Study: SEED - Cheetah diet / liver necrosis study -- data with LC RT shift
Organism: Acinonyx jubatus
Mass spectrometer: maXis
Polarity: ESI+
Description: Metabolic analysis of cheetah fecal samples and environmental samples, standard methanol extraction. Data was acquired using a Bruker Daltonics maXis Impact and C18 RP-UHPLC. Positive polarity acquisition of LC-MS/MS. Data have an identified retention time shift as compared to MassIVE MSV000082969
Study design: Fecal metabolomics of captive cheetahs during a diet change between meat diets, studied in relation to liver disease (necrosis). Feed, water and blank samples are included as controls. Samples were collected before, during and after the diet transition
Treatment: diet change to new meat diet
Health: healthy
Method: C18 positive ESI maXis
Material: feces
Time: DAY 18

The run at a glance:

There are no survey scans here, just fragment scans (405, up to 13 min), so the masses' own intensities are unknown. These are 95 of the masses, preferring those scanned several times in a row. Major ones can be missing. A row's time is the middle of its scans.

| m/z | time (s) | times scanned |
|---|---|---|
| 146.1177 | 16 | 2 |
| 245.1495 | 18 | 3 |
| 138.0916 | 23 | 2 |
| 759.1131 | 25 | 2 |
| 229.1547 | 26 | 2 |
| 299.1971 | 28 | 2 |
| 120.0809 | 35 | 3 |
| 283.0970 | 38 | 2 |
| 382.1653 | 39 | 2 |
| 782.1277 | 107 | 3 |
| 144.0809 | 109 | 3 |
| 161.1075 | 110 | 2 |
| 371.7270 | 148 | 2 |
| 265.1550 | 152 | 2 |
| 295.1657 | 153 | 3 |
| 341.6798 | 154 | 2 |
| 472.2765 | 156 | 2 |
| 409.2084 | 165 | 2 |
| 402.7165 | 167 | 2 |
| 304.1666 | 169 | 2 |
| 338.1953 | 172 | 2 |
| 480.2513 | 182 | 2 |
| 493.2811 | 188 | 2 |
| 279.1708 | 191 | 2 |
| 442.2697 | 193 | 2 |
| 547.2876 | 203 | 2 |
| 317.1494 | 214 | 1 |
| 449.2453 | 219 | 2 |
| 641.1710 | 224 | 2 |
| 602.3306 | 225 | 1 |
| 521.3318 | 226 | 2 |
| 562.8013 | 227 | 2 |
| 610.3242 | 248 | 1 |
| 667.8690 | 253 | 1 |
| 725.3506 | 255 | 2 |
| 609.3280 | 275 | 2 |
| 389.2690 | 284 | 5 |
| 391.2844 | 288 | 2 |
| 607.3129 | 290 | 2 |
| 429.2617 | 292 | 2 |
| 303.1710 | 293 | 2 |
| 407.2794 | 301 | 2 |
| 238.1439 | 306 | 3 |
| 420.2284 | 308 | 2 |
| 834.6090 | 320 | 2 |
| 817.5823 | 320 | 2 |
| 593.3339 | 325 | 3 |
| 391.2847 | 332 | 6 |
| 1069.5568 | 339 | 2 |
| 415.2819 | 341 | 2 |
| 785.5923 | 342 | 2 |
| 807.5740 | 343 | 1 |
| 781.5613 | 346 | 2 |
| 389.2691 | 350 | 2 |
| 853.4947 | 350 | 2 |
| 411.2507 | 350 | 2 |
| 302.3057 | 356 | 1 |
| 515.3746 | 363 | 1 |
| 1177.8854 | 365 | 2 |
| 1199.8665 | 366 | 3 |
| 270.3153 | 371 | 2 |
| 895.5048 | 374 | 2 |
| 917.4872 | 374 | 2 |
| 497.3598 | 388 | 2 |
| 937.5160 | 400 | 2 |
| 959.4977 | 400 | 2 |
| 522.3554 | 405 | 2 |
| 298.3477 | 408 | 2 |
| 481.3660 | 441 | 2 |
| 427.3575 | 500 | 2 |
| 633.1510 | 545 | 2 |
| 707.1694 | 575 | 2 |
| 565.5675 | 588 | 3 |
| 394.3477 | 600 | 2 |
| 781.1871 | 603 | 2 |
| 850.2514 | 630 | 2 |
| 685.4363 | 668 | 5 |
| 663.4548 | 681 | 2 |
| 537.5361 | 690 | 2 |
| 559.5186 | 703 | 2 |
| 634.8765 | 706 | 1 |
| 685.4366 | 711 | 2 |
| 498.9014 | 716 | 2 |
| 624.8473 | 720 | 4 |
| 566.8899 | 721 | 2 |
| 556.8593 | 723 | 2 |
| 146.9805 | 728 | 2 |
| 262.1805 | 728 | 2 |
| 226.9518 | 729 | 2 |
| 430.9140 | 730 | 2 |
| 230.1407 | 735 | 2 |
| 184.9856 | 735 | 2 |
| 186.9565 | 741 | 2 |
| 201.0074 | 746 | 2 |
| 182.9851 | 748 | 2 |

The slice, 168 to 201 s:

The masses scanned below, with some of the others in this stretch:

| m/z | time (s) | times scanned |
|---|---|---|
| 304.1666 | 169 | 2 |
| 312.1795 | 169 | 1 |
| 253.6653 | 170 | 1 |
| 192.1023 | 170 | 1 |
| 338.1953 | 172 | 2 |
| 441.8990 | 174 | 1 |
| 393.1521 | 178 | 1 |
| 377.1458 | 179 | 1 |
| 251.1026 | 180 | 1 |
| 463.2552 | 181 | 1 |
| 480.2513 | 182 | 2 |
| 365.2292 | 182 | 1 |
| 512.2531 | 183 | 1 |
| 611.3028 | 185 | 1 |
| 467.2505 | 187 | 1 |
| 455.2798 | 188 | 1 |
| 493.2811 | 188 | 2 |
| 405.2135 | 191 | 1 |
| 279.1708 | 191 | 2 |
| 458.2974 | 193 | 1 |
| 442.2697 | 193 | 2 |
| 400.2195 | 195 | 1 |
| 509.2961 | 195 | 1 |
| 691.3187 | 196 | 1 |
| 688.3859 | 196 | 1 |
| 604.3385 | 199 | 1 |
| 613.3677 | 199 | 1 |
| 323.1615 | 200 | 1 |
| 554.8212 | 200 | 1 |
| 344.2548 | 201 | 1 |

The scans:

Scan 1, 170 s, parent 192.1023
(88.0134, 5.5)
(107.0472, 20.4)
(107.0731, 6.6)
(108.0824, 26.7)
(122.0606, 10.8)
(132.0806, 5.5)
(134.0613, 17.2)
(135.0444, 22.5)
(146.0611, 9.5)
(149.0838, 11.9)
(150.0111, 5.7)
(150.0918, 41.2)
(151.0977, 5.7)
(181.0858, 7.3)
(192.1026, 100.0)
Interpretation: Ion formula C11H14NO2+; adduct and structure open. A better scan would help confirm this. Estimated probability 0.96.
Fragment ions: 107.0731 C7H9N+• | 122.0606 C7H8NO+ loss of C4H6O | 132.0806 C9H10N+ loss of C2H4O2 | 135.0444 C8H7O2+ loss of C3H7N | 146.0611 C9H8NO+ loss of C2H6O | 149.0838 C9H11NO+• | 150.0918 C9H12NO+ loss of C2H2O | 192.1026 C11H14NO2+ (precursor)

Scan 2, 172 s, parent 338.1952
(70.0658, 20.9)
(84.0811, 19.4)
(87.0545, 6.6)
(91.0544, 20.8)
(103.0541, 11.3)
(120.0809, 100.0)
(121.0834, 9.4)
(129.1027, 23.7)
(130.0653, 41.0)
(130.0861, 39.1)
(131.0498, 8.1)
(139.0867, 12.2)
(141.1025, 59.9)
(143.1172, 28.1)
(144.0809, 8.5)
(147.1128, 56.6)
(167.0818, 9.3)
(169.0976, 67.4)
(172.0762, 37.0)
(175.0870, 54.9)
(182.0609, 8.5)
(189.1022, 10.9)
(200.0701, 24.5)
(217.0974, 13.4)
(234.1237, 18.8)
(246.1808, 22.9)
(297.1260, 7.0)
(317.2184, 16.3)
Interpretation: Fragments with one fitting formula: 147.1128 C6H15N2O2+, 144.0809 C10H10N+, 141.1025 C7H13N2O+, 139.0867 C7H11N2O+, 130.0861 C6H12NO2+, 130.0653 C9H8N+, 129.1027 C6H13N2O+, 120.0809 C8H10N+, 103.0541 C8H7+, 91.0544 C7H7+, 84.0811 C5H10N+, 70.0658 C4H8N+. No formula scored well. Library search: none.

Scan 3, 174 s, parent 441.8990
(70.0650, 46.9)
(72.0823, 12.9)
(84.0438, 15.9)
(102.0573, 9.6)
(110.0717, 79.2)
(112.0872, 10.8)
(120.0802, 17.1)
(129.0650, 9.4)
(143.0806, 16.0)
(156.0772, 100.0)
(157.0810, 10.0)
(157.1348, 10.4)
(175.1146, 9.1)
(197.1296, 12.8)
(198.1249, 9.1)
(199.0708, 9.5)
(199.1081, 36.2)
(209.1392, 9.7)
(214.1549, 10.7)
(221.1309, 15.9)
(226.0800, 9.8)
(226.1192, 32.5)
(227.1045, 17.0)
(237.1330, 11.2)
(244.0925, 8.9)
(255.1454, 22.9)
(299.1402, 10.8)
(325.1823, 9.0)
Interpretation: Fragments with one fitting formula: 156.0772 C6H10N3O2+, 112.0872 C5H10N3+, 110.0717 C5H8N3+, 70.0650 C4H8N+. No formula scored well. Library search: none.

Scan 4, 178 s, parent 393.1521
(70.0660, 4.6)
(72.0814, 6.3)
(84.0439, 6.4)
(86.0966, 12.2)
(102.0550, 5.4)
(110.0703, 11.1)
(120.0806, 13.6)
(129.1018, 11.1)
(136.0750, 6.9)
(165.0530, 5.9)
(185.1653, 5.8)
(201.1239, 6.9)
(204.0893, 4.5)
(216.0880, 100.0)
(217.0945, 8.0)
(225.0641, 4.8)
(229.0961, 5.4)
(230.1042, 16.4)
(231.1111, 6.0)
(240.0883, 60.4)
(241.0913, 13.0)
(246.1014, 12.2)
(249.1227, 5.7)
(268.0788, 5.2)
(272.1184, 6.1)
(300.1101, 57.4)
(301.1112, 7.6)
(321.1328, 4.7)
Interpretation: [M+H]+ of C16H20N6O6; best candidate, uncertain: COC(=O)NC(C(=O)OC)C(O)Cc1c(C)nc2n(C)c3nc[nH]c3c(=O)n12. Estimated probability 0.60.
Chance of each structure for C16H20N6O6 [M+H]+: 0.60 COC(=O)NC(C(=O)OC)C(O)Cc1c(C)nc2n(C)c3nc[nH]c3c(=O)n12 | 0.03 COC(=O)NC(CC(O)c1c(C)nc2n(C)c3nc[nH]c3c(=O)n12)C(=O)OC (in silico) | 0.37 not listed
Fragment ions: 70.0660 C4H8N+ | 72.0814 C4H10N+ | 84.0439 C4H6NO+ | 86.0966 C5H12N+ | 102.0550 C4H8NO2+ | 120.0806 C8H10N+ | 129.1018 C6H13N2O+ | 136.0750 C8H10NO+ | 201.1239 C9H17N2O3+ loss of C7H4N4O3 | 216.0880 C10H10N5O+ loss of C6H11NO5 | 230.1042 C11H12N5O+ loss of C5H9NO5 | 240.0883 C12H10N5O+ loss of C4H11NO5 | 249.1227 C13H17N2O3+ loss of C3H4N4O3 | 300.1101 C14H14N5O3+ loss of C2H7NO3

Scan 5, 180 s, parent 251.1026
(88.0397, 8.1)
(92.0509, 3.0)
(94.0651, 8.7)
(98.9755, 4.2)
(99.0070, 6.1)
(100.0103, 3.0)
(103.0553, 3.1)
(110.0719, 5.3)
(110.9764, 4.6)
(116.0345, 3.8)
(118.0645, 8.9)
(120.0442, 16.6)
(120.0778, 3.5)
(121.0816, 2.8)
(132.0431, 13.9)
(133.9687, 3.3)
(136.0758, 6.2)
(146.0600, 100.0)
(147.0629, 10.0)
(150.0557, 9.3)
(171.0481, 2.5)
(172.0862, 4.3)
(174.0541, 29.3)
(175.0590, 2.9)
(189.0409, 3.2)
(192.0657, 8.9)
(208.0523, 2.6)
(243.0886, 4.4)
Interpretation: Likely 2-acetamido-4-(2-aminophenyl)-4-oxobutanoic acid, CC(=O)NC(CC(=O)c1ccccc1N)C(=O)O (C12H14N2O4, [M+H]+). Estimated probability 0.83.
Chance of each structure for C12H14N2O4 [M+H]+: 0.83 2-acetamido-4-(2-aminophenyl)-4-oxobutanoic acid, CC(=O)NC(CC(=O)c1ccccc1N)C(=O)O | 0.17 not listed
Fragment ions: 88.0397 C3H6NO2+ loss of C9H9NO2 | 94.0651 C6H8N+ loss of C6H7NO4 | 99.0070 C4H3O3+ loss of C8H12N2O | 118.0645 C8H8N+ loss of C4H7NO4 | 120.0442 C7H6NO+ loss of C5H9NO3 | 136.0758 C8H10NO+ loss of C4H5NO3 | 146.0600 C9H8NO+ loss of C3H7NO3 | 150.0557 C8H8NO2+ loss of C4H7NO2 | 174.0541 C10H8NO2+ loss of C2H7NO2 | 192.0657 C10H10NO3+ loss of C2H5NO

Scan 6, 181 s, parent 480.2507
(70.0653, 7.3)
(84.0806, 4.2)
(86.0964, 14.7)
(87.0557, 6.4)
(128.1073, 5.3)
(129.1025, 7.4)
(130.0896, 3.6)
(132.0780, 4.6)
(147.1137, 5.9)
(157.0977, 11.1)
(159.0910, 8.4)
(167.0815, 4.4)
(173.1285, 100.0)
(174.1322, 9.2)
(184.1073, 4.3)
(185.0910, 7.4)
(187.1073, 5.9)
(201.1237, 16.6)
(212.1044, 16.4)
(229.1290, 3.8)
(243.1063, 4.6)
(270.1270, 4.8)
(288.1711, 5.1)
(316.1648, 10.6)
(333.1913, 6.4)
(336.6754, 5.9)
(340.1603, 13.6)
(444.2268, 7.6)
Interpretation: Fragments with one fitting formula: 173.1285 C8H17N2O2+, 157.0977 C7H13N2O2+, 129.1025 C6H13N2O+, 128.1073 C7H14NO+, 87.0557 C3H7N2O+, 86.0964 C5H12N+, 70.0653 C4H8N+. No formula scored well. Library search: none.

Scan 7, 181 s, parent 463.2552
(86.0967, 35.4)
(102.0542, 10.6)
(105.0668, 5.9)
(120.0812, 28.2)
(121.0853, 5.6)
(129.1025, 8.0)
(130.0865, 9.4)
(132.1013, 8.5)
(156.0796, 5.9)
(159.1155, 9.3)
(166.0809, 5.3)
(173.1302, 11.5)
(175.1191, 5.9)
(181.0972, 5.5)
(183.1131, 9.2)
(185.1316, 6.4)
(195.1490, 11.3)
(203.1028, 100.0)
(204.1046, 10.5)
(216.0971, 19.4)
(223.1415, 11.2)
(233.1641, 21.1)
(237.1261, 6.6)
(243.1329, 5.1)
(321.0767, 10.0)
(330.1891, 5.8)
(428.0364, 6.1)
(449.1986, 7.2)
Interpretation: Ion formula probably C23H35N4O6+. Estimated probability 0.73.
Chance of each structure for C23H34N4O6 [M+H]+: 0.05 CCC(C)C(NC(=O)C(N)Cc1ccccc1)C(=O)N1CC(O)CC1C(=O)NC(C)C(=O)O (in silico) | 0.05 CCC(C)C(N)C(=O)NC(Cc1ccccc1)C(=O)N1CC(O)CC1C(=O)NC(C)C(=O)O (in silico) | 0.90 not listed
Fragment ions: 86.0967 C5H12N+ | 102.0542 C4H8NO2+ | 105.0668 C3H9N2O2+ | 120.0812 C8H10N+ | 129.1025 C6H13N2O+ | 130.0865 C6H12NO2+ | 132.1013 C6H14NO2+ | 175.1191 C6H15N4O2+ | 181.0972 C9H13N2O2+ | 183.1131 C9H15N2O2+ | 195.1490 C11H19N2O+ | 203.1028 C8H15N2O4+ | 216.0971 C8H14N3O4+ | 233.1641 C14H21N2O+

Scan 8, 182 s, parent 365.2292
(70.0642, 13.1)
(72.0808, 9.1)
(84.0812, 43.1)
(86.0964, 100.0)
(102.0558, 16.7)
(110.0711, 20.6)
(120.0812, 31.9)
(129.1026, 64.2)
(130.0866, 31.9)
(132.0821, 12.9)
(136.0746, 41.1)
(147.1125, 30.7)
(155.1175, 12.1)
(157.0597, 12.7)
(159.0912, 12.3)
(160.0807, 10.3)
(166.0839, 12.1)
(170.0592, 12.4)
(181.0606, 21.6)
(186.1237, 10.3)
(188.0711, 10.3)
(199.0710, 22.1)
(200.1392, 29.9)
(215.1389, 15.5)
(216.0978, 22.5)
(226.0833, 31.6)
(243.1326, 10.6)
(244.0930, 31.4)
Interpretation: Fragments with one fitting formula: 159.0912 C10H11N2+, 147.1125 C6H15N2O2+, 130.0866 C6H12NO2+, 129.1026 C6H13N2O+, 120.0812 C8H10N+, 110.0711 C5H8N3+, 86.0964 C5H12N+, 84.0812 C5H10N+, 72.0808 C4H10N+. No formula scored well. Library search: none.

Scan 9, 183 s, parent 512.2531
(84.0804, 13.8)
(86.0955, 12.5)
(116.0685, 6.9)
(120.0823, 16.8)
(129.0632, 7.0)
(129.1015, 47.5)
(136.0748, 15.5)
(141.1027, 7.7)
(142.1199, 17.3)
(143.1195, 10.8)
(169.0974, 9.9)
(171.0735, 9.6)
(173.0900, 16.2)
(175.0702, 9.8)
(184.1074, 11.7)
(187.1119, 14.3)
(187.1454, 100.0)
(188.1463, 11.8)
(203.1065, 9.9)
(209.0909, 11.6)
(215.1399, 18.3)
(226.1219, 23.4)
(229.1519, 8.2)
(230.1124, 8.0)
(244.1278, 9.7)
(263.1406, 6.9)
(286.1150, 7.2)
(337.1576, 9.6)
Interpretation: Fragments with one fitting formula: 169.0974 C8H13N2O2+, 141.1027 C7H13N2O+, 84.0804 C5H10N+. No formula scored well. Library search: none.

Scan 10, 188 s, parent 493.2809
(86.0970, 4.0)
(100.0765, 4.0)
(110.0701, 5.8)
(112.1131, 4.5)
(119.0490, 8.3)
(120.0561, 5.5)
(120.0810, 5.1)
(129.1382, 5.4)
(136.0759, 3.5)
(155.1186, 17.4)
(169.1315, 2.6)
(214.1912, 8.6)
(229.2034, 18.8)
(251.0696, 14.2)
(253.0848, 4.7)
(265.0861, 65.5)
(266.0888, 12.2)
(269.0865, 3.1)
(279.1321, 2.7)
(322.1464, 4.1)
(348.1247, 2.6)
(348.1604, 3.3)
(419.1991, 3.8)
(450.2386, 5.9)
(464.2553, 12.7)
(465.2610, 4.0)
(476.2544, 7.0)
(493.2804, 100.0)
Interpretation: C28H37N4O4+; most likely C28H36N4O4 as [M+H]+. No structure assigned. Estimated probability 0.92.
Chance of each structure for C28H36N4O4 [M+H]+: 0.27 O=C1C2c3cc(ccc3OC2c2ccc(O)cc2)C2CC(O)=NCCCN1CCCCNCCCN2 | 0.15 O=C1CC2NCCCNCCCCN(CCCN1)C(=O)C=Cc1ccc(O)c(c1)Oc1ccc2cc1 | 0.14 O=C1CC2NCCCNCCCCN(CCCN1)C(=O)C1c3c(cccc32)OC1c1ccc(O)cc1 | 0.44 not listed
Fragment ions: 86.0970 C5H12N+ | 100.0765 C5H10NO+ | 112.1131 C7H14N+ | 119.0490 C8H7O+ | 120.0561 C6H6N3+ | 120.0810 C8H10N+ | 129.1382 C7H17N2+ | 136.0759 C8H10NO+ | 155.1186 C8H15N2O+ | 214.1912 C11H24N3O+ | 229.2034 C11H25N4O+ | 251.0696 C16H11O3+ | 265.0861 C17H13O3+ | 348.1247 C21H18NO4+ loss of C7H19N3 | 348.1604 C22H22NO3+ loss of C6H15N3O | 450.2386 C26H32N3O4+ loss of C2H5N | 464.2553 C27H34N3O4+ loss of CH3N | 476.2544 C28H34N3O4+ loss of NH3 | 493.2804 C28H37N4O4+ (precursor)

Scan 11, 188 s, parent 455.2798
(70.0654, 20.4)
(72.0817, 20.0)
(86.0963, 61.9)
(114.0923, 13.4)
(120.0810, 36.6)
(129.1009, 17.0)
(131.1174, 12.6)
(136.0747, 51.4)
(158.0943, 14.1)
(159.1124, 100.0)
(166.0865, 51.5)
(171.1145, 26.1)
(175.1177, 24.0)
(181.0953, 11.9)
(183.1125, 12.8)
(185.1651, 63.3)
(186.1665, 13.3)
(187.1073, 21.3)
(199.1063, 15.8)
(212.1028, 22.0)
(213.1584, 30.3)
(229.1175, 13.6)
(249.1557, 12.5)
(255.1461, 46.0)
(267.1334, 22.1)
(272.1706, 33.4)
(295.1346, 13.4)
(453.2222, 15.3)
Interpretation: Fragments with one fitting formula: 166.0865 C9H12NO2+, 120.0810 C8H10N+, 86.0963 C5H12N+, 70.0654 C4H8N+. No formula scored well. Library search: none.

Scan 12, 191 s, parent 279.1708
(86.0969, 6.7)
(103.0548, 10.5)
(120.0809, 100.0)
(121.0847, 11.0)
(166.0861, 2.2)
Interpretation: [M+H]+ of C15H22N2O3; a weak lead is 2-[[(2S)-2-amino-3-phenylpropanoyl]amino]hexanoic acid, CCCCC(NC(=O)C(N)Cc1ccccc1)C(=O)O or something close to it. Estimated probability 0.52.
Fragment ions: 86.0969 C5H12N+ loss of C10H11NO3 | 103.0548 C8H7+ loss of C7H16N2O3 | 120.0809 C8H10N+ loss of C7H13NO3

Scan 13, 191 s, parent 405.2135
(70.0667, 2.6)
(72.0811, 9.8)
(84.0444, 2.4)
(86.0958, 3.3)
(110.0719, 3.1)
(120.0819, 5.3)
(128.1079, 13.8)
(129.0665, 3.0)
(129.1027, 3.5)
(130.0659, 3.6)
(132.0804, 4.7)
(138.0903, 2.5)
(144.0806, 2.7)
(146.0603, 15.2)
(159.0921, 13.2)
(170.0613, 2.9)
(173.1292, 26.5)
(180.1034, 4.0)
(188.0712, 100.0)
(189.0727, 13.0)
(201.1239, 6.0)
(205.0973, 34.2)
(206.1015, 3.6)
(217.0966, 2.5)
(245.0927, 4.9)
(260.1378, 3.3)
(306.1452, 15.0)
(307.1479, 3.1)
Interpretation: Likely CC(C)C(N)C(=O)NC(C(=O)NC(Cc1c[nH]c2ccccc12)C(=O)O)C(C)O or a close isomer (C20H28N4O5, [M+H]+). Estimated probability 0.73. Class: Polypeptides.
Fragment ions: 72.0811 C4H10N+ | 128.1079 C7H14NO+ | 132.0804 C9H10N+ | 146.0603 C9H8NO+ | 159.0921 C10H11N2+ | 173.1292 C8H17N2O2+ | 188.0712 C11H10NO2+ | 201.1239 C9H17N2O3+ | 205.0973 C11H13N2O2+ | 245.0927 C13H13N2O3+ loss of C7H16N2O2 | 306.1452 C15H20N3O4+ loss of C5H9NO

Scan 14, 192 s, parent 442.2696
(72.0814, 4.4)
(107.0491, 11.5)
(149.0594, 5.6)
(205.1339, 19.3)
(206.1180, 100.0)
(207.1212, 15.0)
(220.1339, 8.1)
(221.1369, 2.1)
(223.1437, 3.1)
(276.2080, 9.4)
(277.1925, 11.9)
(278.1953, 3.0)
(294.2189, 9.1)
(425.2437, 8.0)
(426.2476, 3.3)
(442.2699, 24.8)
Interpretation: C25H36N3O4+; most likely C25H35N3O4 as [M+H]+. No structure assigned. Estimated probability 0.87.
Chance of each structure for C25H35N3O4 [M+H]+: 0.11 NCCCCN(CCCNC(=O)CCc1ccc(O)cc1)C(=O)CCc1ccc(O)cc1 (in silico) | 0.05 O=C(CCc1ccc(O)cc1)NCCCCNCCCNC(=O)CCc1ccc(O)cc1 (in silico) | 0.84 not listed
Fragment ions: 72.0814 C4H10N+ | 107.0491 C7H7O+ | 149.0594 C9H9O2+ | 205.1339 C12H17N2O+ | 206.1180 C12H16NO2+ | 220.1339 C13H18NO2+ | 276.2080 C16H26N3O+ loss of C9H10O3 | 425.2437 C25H33N2O4+ loss of NH3 | 442.2699 C25H36N3O4+ (precursor)

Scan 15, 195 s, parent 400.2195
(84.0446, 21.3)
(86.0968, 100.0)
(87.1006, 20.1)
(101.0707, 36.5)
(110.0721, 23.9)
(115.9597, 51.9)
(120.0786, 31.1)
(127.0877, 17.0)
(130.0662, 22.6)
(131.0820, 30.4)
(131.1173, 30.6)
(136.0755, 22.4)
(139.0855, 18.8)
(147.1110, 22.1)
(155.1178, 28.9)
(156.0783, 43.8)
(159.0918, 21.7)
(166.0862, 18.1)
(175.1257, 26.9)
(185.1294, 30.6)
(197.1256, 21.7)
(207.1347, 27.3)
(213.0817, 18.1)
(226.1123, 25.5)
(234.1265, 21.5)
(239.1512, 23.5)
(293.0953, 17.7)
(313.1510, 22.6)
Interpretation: Fragments with one fitting formula: 159.0918 C10H11N2+, 155.1178 C8H15N2O+, 136.0755 C8H10NO+, 131.0820 C5H11N2O2+, 101.0707 C4H9N2O+, 86.0968 C5H12N+, 84.0446 C4H6NO+. No formula scored well. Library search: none.

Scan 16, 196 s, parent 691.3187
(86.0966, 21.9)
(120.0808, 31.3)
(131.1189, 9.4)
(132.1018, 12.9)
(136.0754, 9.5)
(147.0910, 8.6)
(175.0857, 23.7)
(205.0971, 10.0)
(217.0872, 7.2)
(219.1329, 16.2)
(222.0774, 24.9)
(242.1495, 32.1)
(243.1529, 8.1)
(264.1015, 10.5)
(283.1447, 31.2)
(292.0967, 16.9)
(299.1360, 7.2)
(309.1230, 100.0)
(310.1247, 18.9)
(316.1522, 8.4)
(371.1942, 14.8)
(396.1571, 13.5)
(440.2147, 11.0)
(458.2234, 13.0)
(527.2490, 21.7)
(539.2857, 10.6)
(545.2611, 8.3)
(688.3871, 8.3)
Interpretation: Ion formula probably C33H47N4O12+. A better scan would help confirm this. Estimated probability 0.69.
Fragment ions: 86.0966 C5H12N+ | 120.0808 C8H10N+ | 131.1189 C6H15N2O+ | 132.1018 C6H14NO2+ | 136.0754 C8H10NO+ | 147.0910 C9H11N2+ | 205.0971 C11H13N2O2+ | 242.1495 C11H20N3O3+ | 264.1015 C17H14NO2+ | 283.1447 C17H19N2O2+ | 292.0967 C18H14NO3+ | 299.1360 C12H19N4O5+ | 309.1230 C18H17N2O3+ | 440.2147 C18H34NO11+ | 458.2234 C18H36NO12+ | 545.2611 C27H37N4O8+ loss of C6H10O4

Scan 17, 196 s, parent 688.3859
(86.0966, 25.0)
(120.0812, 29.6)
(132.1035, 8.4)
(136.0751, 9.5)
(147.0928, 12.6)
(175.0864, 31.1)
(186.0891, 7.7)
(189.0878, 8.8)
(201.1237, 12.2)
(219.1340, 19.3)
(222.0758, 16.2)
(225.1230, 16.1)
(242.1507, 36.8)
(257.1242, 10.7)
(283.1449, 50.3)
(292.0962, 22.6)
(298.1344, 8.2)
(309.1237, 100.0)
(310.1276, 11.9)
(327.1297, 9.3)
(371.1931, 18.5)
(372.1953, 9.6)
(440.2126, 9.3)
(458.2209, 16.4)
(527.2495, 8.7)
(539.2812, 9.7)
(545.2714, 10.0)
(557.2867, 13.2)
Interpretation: Ion formula probably C30H54N7O11+. Estimated probability 0.53.
Fragment ions: 86.0966 C5H12N+ | 120.0812 C8H10N+ | 136.0751 C8H10NO+ | 175.0864 C10H11N2O+ | 201.1237 C9H17N2O3+ | 219.1340 C9H19N2O4+ | 222.0758 C11H12NO4+ | 225.1230 C11H17N2O3+ | 242.1507 C11H20N3O3+ | 283.1449 C17H19N2O2+ | 292.0962 C18H14NO3+ | 298.1344 C20H16N3+ | 309.1237 C18H17N2O3+ | 371.1931 C16H27N4O6+ | 372.1953 C25H26NO2+ | 458.2209 C14H32N7O10+ | 539.2812 C24H39N6O8+ loss of C6H15NO3 | 545.2714 C25H41N2O11+ loss of C5H13N5 | 557.2867 C28H39N5O7+•

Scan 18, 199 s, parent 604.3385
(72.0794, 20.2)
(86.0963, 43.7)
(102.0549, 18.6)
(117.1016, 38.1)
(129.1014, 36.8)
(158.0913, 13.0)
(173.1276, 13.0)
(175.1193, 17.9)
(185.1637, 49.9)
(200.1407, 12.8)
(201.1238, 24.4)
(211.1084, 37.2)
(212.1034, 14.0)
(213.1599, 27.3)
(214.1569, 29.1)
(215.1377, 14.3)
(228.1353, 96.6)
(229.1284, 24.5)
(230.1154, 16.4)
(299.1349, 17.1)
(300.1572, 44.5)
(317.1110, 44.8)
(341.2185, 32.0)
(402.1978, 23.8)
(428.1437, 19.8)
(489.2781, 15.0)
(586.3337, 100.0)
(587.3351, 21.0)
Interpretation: Fragments with one fitting formula: 102.0549 C4H8NO2+, 86.0963 C5H12N+. No formula scored well. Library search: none.

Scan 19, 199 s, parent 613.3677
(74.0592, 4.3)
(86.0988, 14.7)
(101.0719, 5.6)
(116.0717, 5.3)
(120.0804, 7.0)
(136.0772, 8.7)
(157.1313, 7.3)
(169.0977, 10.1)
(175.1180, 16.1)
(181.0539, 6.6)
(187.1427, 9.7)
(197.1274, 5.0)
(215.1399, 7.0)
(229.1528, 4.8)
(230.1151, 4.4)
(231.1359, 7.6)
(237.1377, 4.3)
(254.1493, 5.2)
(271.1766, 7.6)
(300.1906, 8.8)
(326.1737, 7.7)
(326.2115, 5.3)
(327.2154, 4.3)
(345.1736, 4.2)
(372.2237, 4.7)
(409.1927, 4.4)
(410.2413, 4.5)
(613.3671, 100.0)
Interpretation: C27H49N8O8+; most likely C27H48N8O8 as [M+H]+. No structure assigned. A better scan would help confirm this. Estimated probability 0.85.
Fragment ions: 74.0592 C3H8NO+ | 101.0719 C4H9N2O+ | 116.0717 C5H10NO2+ | 120.0804 C8H10N+ | 169.0977 C8H13N2O2+ | 197.1274 C8H15N5O+• | 215.1399 C10H19N2O3+ | 230.1151 C10H12N7+ | 231.1359 C11H15N6+ | 254.1493 C12H20N3O3+ | 271.1766 C12H23N4O3+ | 300.1906 C12H24N6O3+• | 326.2115 C21H28NO2+ | 345.1736 C9H25N6O8+ | 372.2237 C16H30N5O5+ | 409.1927 C13H27N7O8+• | 613.3671 C27H49N8O8+ (precursor)

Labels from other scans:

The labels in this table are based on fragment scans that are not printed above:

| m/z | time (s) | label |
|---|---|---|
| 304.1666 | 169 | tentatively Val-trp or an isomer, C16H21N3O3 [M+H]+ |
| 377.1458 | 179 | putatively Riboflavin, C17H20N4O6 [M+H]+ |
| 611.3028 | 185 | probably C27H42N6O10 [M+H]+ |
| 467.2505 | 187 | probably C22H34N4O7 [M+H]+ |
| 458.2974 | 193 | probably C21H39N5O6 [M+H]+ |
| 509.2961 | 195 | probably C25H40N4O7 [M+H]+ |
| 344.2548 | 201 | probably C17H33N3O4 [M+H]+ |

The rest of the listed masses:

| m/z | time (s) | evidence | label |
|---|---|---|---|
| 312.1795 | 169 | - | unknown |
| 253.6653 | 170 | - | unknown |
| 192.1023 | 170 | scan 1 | probably C11H14NO2+ |
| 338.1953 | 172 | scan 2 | unknown |
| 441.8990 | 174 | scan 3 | unknown |
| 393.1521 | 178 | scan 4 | tentatively COC(=O)NC(C(=O)OC)C(O)Cc1c(C)nc2n(C)c3nc[nH]c3c(=O)n12, C16H20N6O6 [M+H]+ |
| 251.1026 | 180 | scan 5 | likely 2-acetamido-4-(2-aminophenyl)-4-oxobutanoic acid, C12H14N2O4 [M+H]+ |
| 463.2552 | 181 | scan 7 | tentatively C23H35N4O6+ |
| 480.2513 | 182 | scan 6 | unknown |
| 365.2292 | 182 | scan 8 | unknown |
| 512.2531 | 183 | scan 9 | unknown |
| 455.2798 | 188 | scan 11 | unknown |
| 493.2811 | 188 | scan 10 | probably C28H36N4O4 [M+H]+ |
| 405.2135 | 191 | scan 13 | likely CC(C)C(N)C(=O)NC(C(=O)NC(Cc1c[nH]c2ccccc12)C(=O)O)C(C)O or an isomer, C20H28N4O5 [M+H]+ |
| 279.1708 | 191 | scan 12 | tentatively 2-[[(2S)-2-amino-3-phenylpropanoyl]amino]hexanoic acid or an isomer, C15H22N2O3 [M+H]+ |
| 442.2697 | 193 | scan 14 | probably C25H35N3O4 [M+H]+ |
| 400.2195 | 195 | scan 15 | unknown |
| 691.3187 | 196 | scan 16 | tentatively C33H47N4O12+ |
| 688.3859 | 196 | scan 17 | tentatively C30H54N7O11+ |
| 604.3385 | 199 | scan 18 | unknown |
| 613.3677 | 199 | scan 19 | probably C27H48N8O8 [M+H]+ |
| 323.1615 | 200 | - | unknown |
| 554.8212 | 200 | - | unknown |